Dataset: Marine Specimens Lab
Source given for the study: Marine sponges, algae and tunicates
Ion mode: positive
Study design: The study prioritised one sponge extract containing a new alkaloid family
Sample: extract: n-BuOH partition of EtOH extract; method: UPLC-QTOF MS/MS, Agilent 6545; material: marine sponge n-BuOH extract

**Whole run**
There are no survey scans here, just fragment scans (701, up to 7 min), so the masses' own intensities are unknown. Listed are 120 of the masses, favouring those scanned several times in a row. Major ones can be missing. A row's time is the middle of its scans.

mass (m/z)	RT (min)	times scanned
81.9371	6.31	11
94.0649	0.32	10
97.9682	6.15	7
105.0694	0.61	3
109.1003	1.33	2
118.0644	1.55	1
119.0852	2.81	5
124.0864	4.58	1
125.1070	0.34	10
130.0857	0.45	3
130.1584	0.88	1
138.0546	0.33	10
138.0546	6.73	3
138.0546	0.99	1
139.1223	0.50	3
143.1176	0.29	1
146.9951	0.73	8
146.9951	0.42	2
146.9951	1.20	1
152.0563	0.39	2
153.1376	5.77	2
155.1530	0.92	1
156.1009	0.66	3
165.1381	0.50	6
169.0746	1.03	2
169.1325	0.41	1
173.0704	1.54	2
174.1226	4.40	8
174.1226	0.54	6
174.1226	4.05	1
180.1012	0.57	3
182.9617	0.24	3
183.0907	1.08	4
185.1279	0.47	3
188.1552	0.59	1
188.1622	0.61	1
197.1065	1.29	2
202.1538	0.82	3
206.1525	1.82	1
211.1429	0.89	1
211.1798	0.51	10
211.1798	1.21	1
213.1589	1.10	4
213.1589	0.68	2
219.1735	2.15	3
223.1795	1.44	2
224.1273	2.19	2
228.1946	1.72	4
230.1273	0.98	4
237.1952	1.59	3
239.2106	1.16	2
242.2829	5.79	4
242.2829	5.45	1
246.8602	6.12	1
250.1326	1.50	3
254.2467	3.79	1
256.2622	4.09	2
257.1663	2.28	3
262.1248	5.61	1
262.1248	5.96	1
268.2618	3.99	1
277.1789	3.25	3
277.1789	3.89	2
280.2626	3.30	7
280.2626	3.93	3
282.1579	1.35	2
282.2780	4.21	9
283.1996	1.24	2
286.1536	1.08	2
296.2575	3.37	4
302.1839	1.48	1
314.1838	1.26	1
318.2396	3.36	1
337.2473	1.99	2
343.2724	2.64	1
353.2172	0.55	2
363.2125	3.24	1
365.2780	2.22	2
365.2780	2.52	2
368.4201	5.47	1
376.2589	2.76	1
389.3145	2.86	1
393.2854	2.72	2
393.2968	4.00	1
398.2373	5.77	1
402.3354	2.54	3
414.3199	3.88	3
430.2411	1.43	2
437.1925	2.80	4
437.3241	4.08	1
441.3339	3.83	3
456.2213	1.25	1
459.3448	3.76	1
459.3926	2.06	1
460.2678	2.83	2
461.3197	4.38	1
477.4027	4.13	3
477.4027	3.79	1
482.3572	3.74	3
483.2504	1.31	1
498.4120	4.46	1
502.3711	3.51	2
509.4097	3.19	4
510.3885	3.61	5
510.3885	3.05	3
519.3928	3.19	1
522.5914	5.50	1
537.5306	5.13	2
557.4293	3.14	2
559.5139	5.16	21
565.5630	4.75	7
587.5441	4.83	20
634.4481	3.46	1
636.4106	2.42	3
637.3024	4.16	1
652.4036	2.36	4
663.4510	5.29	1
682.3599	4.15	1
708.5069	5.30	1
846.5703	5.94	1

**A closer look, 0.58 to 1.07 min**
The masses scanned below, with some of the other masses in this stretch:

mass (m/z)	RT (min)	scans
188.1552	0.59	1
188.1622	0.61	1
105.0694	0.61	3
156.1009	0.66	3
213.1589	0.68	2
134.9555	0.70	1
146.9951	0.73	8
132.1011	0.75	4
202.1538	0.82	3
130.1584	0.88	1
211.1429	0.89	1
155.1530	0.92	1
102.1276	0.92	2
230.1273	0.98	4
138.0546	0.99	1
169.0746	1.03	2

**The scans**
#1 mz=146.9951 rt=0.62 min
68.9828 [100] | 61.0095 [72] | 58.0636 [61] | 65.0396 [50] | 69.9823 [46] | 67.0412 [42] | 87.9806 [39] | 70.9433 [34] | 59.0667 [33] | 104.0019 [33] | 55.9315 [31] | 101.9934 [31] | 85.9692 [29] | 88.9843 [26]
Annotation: Likely inorganic or metal-containing ion. A better scan would help confirm this.

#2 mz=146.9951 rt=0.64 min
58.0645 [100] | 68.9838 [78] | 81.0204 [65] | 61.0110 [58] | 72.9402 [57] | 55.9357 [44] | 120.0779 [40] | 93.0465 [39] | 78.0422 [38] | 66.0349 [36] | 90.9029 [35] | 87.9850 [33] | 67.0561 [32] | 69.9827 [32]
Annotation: Likely inorganic or metal-containing ion. A better scan would help confirm this.

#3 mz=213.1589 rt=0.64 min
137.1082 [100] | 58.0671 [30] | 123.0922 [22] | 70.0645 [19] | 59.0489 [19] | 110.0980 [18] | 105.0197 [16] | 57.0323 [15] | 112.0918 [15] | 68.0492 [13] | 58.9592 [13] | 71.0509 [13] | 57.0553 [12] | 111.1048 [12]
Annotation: Ion C11H21N2O2+, likely [M+H]+ of C11H20N2O2; structure open.
Annotated peaks: 137.1082 C8H13N2+ (C3H8O2 lost) | 123.0922 C7H11N2+ (C4H10O2 lost) | 70.0645 C4H8N+ (C7H13NO2 lost) | 68.0492 C4H6N+ (C7H15NO2 lost) | 59.0489 C3H7O+ (C8H14N2O lost) | 57.0323 C3H5O+ (C8H16N2O lost)

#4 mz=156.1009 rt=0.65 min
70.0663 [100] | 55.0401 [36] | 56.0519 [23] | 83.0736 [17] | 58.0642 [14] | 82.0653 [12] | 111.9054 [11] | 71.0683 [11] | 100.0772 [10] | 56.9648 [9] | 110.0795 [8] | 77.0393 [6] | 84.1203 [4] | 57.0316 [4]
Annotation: Ion C8H14NO2+, likely [M+H]+ of C8H13NO2; structure open.
Annotated peaks: 82.0653 C5H8N+ (C3H6O2 lost) | 77.0393 C6H5+ | 70.0663 C4H8N+ (C4H6O2 lost) | 58.0642 C3H8N+ (C5H6O2 lost)

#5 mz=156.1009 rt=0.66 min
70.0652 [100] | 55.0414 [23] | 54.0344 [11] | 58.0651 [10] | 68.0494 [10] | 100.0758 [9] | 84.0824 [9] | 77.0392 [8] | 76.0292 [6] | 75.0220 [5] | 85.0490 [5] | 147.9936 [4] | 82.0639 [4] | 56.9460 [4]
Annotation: Ion C8H14NO2+, likely [M+H]+ of C8H13NO2; structure open.
Annotated peaks: 100.0758 C5H10NO+ (C3H4O lost) | 77.0392 C6H5+ | 70.0652 C4H8N+ (C4H6O2 lost) | 68.0494 C4H6N+ (C4H8O2 lost) | 58.0651 C3H8N+ (C5H6O2 lost) | 54.0344 C3H4N+ (C5H10O2 lost)

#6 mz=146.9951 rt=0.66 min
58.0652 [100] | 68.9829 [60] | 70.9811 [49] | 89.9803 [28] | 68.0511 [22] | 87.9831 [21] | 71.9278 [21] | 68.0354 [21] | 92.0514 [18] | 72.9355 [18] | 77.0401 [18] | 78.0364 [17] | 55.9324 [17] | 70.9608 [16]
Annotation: Likely inorganic or metal-containing ion. A better scan would help confirm this.

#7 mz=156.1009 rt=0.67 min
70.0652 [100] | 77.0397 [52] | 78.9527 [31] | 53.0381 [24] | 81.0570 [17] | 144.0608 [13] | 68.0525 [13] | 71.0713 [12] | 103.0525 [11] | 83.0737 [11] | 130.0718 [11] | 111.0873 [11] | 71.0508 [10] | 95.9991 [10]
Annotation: Ion formula C8H14NO2+; adduct and structure open.
Annotated peaks: 77.0397 C6H5+ | 70.0652 C4H8N+ (C4H6O2 lost) | 53.0381 C4H5+ (C4H9NO2 lost)

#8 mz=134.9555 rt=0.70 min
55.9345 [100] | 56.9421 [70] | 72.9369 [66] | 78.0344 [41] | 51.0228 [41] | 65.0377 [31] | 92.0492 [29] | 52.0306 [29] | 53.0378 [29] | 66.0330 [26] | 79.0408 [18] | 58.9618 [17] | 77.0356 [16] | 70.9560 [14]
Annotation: Likely iron adduct ion: FeC2H7OS+.

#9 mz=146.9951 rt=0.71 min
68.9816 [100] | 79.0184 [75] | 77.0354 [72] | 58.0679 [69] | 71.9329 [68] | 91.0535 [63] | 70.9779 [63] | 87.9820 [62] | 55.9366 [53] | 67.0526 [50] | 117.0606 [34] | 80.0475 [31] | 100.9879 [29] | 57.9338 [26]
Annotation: Likely inorganic or metal-containing ion. A better scan would help confirm this.

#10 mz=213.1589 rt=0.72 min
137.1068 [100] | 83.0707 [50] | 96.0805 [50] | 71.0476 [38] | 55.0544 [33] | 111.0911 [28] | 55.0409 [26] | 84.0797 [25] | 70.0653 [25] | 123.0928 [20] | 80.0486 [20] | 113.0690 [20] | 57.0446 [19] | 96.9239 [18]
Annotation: Tentative composition C11H21N2O2+.
Annotated peaks: 137.1068 C8H13N2+ (C3H8O2 lost) | 123.0928 C7H11N2+ (C4H10O2 lost) | 111.0911 C6H11N2+ (C5H10O2 lost) | 96.0805 C6H10N+ (C5H11NO2 lost) | 84.0797 C5H10N+ (C6H11NO2 lost) | 80.0486 C5H6N+ (C6H15NO2 lost) | 71.0476 C4H7O+ (C7H14N2O lost) | 70.0653 C4H8N+ (C7H13NO2 lost) | 57.0446 C2H5N2+ (C9H16O2 lost) | 55.0544 C4H7+ (C7H14N2O2 lost)

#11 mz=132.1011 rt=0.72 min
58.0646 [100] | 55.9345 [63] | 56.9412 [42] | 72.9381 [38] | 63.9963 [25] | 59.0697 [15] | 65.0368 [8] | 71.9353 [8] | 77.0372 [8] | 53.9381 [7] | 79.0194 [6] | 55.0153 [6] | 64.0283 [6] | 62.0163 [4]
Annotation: Tentative composition C6H14NO2+. A better scan would help confirm this. Some main peaks are unassigned, so the spectrum may be mixed.

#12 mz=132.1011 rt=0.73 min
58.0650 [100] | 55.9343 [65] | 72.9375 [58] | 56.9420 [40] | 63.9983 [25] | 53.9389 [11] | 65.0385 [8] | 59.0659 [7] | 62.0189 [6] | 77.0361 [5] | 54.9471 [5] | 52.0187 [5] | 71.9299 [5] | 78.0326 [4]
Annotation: Ion C6H14NO2+, likely [M+H]+ of C6H13NO2; structure open. Some main peaks are unassigned, so the spectrum may be mixed.

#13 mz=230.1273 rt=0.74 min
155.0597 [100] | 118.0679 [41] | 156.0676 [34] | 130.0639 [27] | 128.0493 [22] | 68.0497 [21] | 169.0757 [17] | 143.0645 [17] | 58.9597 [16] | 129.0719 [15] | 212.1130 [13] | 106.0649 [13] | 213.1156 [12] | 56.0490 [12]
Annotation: Fragments with one fitting formula: 128.0493 C9H6N+, 68.0497 C4H6N+, 56.0490 C3H6N+.

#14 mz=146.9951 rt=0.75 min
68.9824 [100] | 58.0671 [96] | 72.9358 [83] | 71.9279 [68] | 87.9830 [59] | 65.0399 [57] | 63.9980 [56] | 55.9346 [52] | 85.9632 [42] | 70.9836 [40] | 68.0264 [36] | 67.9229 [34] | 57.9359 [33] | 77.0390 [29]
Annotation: Likely inorganic or metal-containing ion. A better scan would help confirm this.

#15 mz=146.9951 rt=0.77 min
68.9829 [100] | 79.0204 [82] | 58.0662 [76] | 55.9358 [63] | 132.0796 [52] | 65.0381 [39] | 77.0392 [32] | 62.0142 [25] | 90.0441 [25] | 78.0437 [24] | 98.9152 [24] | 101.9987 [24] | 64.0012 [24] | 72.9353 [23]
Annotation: Likely inorganic or metal-containing ion. A better scan would help confirm this.

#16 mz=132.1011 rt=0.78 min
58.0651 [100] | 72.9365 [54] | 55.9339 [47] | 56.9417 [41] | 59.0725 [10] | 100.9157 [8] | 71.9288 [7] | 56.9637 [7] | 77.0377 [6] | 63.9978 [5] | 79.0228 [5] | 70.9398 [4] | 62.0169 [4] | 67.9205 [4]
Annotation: Ion C6H14NO2+, likely [M+H]+ of C6H13NO2; structure open. Some main peaks are unassigned, so the spectrum may be mixed.

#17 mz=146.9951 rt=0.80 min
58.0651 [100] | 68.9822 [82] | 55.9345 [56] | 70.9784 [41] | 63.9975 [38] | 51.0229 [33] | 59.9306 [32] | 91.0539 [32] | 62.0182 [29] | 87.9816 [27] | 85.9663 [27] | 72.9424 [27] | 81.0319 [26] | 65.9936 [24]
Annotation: Likely inorganic or metal-containing ion. A better scan would help confirm this.

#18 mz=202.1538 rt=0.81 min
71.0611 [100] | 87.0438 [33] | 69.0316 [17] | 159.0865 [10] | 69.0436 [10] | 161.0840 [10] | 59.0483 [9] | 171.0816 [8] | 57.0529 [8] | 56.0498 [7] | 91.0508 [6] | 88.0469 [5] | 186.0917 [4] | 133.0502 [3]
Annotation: Fragments with one fitting formula: 87.0438 C4H7O2+, 71.0611 C3H7N2+, 69.0436 C3H5N2+, 59.0483 C3H7O+, 56.0498 C3H6N+. Ranked ion formulas (unconfirmed): C9H20N3O2+, score 0.45.

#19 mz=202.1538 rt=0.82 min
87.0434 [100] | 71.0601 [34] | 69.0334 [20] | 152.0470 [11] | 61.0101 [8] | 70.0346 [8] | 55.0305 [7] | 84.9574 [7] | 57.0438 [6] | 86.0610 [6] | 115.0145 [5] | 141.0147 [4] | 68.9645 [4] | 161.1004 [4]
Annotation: Fragments with one fitting formula: 87.0434 C4H7O2+, 71.0601 C3H7N2+, 57.0438 C2H5N2+. Ranked ion formulas (unconfirmed): C9H20N3O2+, score 0.12.

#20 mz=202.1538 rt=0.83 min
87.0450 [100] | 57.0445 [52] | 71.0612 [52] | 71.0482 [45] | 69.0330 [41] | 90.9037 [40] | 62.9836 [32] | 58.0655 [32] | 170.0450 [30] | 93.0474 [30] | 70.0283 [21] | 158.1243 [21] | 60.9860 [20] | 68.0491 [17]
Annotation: Fragments with one fitting formula: 70.0283 C3H4NO+, 58.0655 C3H8N+, 57.0445 C2H5N2+. Ranked ion formulas (unconfirmed): C9H20N3O2+, score 0.21.

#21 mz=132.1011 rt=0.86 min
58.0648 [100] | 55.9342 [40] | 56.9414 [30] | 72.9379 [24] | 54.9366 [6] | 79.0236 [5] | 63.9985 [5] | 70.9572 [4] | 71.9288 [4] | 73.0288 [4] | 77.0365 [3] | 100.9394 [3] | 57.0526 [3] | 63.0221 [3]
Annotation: Ion C6H14NO2+, likely [M+H]+ of C6H13NO2; structure open. Class: Carboxylic acids and derivatives.
Annotated peaks: 58.0648 C3H8N+ (C3H6O2 lost)

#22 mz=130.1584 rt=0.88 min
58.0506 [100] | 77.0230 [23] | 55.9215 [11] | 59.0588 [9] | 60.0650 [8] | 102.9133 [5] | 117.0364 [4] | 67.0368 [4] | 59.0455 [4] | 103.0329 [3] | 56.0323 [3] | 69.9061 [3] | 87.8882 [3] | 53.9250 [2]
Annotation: Tentative composition C8H20N+. Some main peaks are unassigned, so the spectrum may be mixed.

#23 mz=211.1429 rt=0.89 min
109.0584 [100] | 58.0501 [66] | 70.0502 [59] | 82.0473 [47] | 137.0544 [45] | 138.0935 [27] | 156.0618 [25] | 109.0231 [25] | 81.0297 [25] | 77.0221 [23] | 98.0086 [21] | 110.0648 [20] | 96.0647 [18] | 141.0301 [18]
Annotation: Tentative composition C11H19N2O2+. A better scan would help confirm this. Some main peaks are unassigned, so the spectrum may be mixed.

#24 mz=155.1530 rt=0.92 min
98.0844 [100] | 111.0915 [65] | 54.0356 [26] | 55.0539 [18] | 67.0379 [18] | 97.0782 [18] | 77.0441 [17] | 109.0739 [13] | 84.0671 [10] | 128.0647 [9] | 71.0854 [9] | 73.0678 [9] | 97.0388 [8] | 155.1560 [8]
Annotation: Tentative composition C9H19N2+.
Chance of each structure for C9H18N2 [M+H]+: 5-methyl-2-pentyl-4,5-dihydro-1H-imidazole, CCCCCC1=NCC(C)N1, p=0.04 | 5-methyl-2-pentan-2-yl-4,5-dihydro-1H-imidazole, CCCC(C)C1=NCC(C)N1, p=0.04 | 2-pentyl-3,4-dihydro-2H-pyrrol-5-amine, CCCCCC1CCC(N)=N1, p=0.03 | 1-methyl-3-pentyl-2H-imidazole, CCCCCN1C=CN(C)C1, p=0.03 | other, p=0.86
Annotated peaks: 111.0915 C6H11N2+ (C3H8 lost) | 71.0854 C5H11+ (C4H8N2 lost) | 55.0539 C4H7+ (C5H12N2 lost)

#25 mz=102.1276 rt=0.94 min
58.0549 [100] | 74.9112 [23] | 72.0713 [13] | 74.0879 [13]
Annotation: Ion formula C6H16N+; adduct and structure open. Some main peaks are unassigned, so the spectrum may be mixed.

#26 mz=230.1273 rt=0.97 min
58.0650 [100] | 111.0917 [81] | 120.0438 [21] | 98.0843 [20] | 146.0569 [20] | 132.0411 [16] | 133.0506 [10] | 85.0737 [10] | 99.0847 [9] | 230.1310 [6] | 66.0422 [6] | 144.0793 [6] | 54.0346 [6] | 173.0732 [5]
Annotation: Ranked ion formulas (unconfirmed): C13H16N3O+, score 0.73. If right, neutral C13H15N3O, [M+H]+. Under C13H16N3O+: assigned product ions: 144.0793 C10H10N+, 120.0438 C7H6NO+, 111.0917 C6H11N2+, 58.0650 C3H8N+, 54.0346 C3H4N+.

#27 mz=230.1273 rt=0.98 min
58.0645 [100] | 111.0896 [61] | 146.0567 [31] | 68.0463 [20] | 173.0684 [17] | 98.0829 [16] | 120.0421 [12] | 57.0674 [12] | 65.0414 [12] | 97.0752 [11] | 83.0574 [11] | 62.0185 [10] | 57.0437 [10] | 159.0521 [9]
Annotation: Fragments with one fitting formula: 58.0645 C3H8N+, 57.0437 C2H5N2+.

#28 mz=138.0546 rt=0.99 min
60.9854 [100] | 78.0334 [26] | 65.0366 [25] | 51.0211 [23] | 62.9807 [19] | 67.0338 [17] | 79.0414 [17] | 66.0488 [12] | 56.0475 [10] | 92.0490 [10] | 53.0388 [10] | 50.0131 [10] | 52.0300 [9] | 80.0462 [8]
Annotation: Tentative composition C7H8NO2+. Some main peaks are unassigned, so the spectrum may be mixed.

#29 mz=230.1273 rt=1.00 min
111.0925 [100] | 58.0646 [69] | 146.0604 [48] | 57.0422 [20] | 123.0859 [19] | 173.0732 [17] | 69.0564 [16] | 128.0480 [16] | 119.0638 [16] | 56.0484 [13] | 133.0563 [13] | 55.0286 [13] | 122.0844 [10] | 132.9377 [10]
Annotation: Ranked ion formulas (unconfirmed): C13H16N3O+, score 0.85. If right, neutral C13H15N3O, [M+H]+. Under C13H16N3O+: assigned ions: 146.0604 C9H8NO+, 128.0480 C9H6N+, 111.0925 C6H11N2+, 58.0646 C3H8N+, 56.0484 C3H6N+, 55.0286 C2H3N2+.

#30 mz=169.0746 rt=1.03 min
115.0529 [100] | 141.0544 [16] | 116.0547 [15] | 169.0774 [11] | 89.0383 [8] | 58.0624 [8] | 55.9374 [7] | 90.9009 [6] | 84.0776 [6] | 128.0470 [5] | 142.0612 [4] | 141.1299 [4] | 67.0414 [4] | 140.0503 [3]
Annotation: Ion C11H9N2+, likely [M+H]+ of C11H8N2; structure open. A better scan would help confirm this.
Chance of each structure for C11H8N2 [M+H]+: Norharman, c1ccc2c(c1)[nH]c1cnccc12, p=0.16 | 5-Carboline, c1ccc2c(c1)[nH]c1ccncc12, p=0.06 | Carboline, c1ccc2c(c1)[nH]c1ncccc12, p=0.03 | other, p=0.75
Annotated peaks: 169.0774 C11H9N2+ (precursor) | 115.0529 C9H7+ (C2H2N2 lost) | 89.0383 C7H5+ (C4H4N2 lost)

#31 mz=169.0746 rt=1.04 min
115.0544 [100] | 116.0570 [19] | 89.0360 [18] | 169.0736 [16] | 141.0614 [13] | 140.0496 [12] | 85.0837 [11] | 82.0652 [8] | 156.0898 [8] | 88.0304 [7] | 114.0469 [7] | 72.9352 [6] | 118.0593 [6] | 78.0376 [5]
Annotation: Ion C11H9N2+, likely [M+H]+ of C11H8N2; structure open. A better scan would help confirm this.
Chance of each structure for C11H8N2 [M+H]+: Norharman, c1ccc2c(c1)[nH]c1cnccc12, p=0.16 | 5-Carboline, c1ccc2c(c1)[nH]c1ccncc12, p=0.06 | Carboline, c1ccc2c(c1)[nH]c1ncccc12, p=0.03 | other, p=0.75
Annotated peaks: 140.0496 C10H6N+ (CH3N lost) | 115.0544 C9H7+ (C2H2N2 lost)

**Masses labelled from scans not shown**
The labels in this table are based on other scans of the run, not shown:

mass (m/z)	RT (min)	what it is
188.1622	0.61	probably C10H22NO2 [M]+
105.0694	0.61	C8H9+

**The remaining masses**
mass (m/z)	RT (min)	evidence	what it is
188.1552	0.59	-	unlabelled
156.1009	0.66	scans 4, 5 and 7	probably C8H13NO2 [M+H]+
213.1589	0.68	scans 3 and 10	probably C11H20N2O2 [M+H]+
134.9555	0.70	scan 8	probably an iron adduct ion
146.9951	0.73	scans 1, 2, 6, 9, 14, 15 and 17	probably an inorganic or metal-containing ion
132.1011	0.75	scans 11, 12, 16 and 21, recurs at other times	probably C6H13NO2 [M+H]+ (the spectrum may be mixed) (perhaps background, or a peak's tail)
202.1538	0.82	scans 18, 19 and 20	unlabelled
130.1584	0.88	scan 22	tentatively C8H20N+ (the spectrum may be mixed)
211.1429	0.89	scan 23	tentatively C11H19N2O2+ (the spectrum may be mixed)
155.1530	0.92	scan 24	tentatively C9H19N2+
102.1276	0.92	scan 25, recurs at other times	probably C6H16N+ (the spectrum may be mixed) (perhaps background, or a peak's tail)
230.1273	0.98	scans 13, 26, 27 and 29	unlabelled
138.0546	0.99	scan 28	tentatively C7H8NO2+ (the spectrum may be mixed)
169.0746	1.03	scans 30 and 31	probably C11H8N2 [M+H]+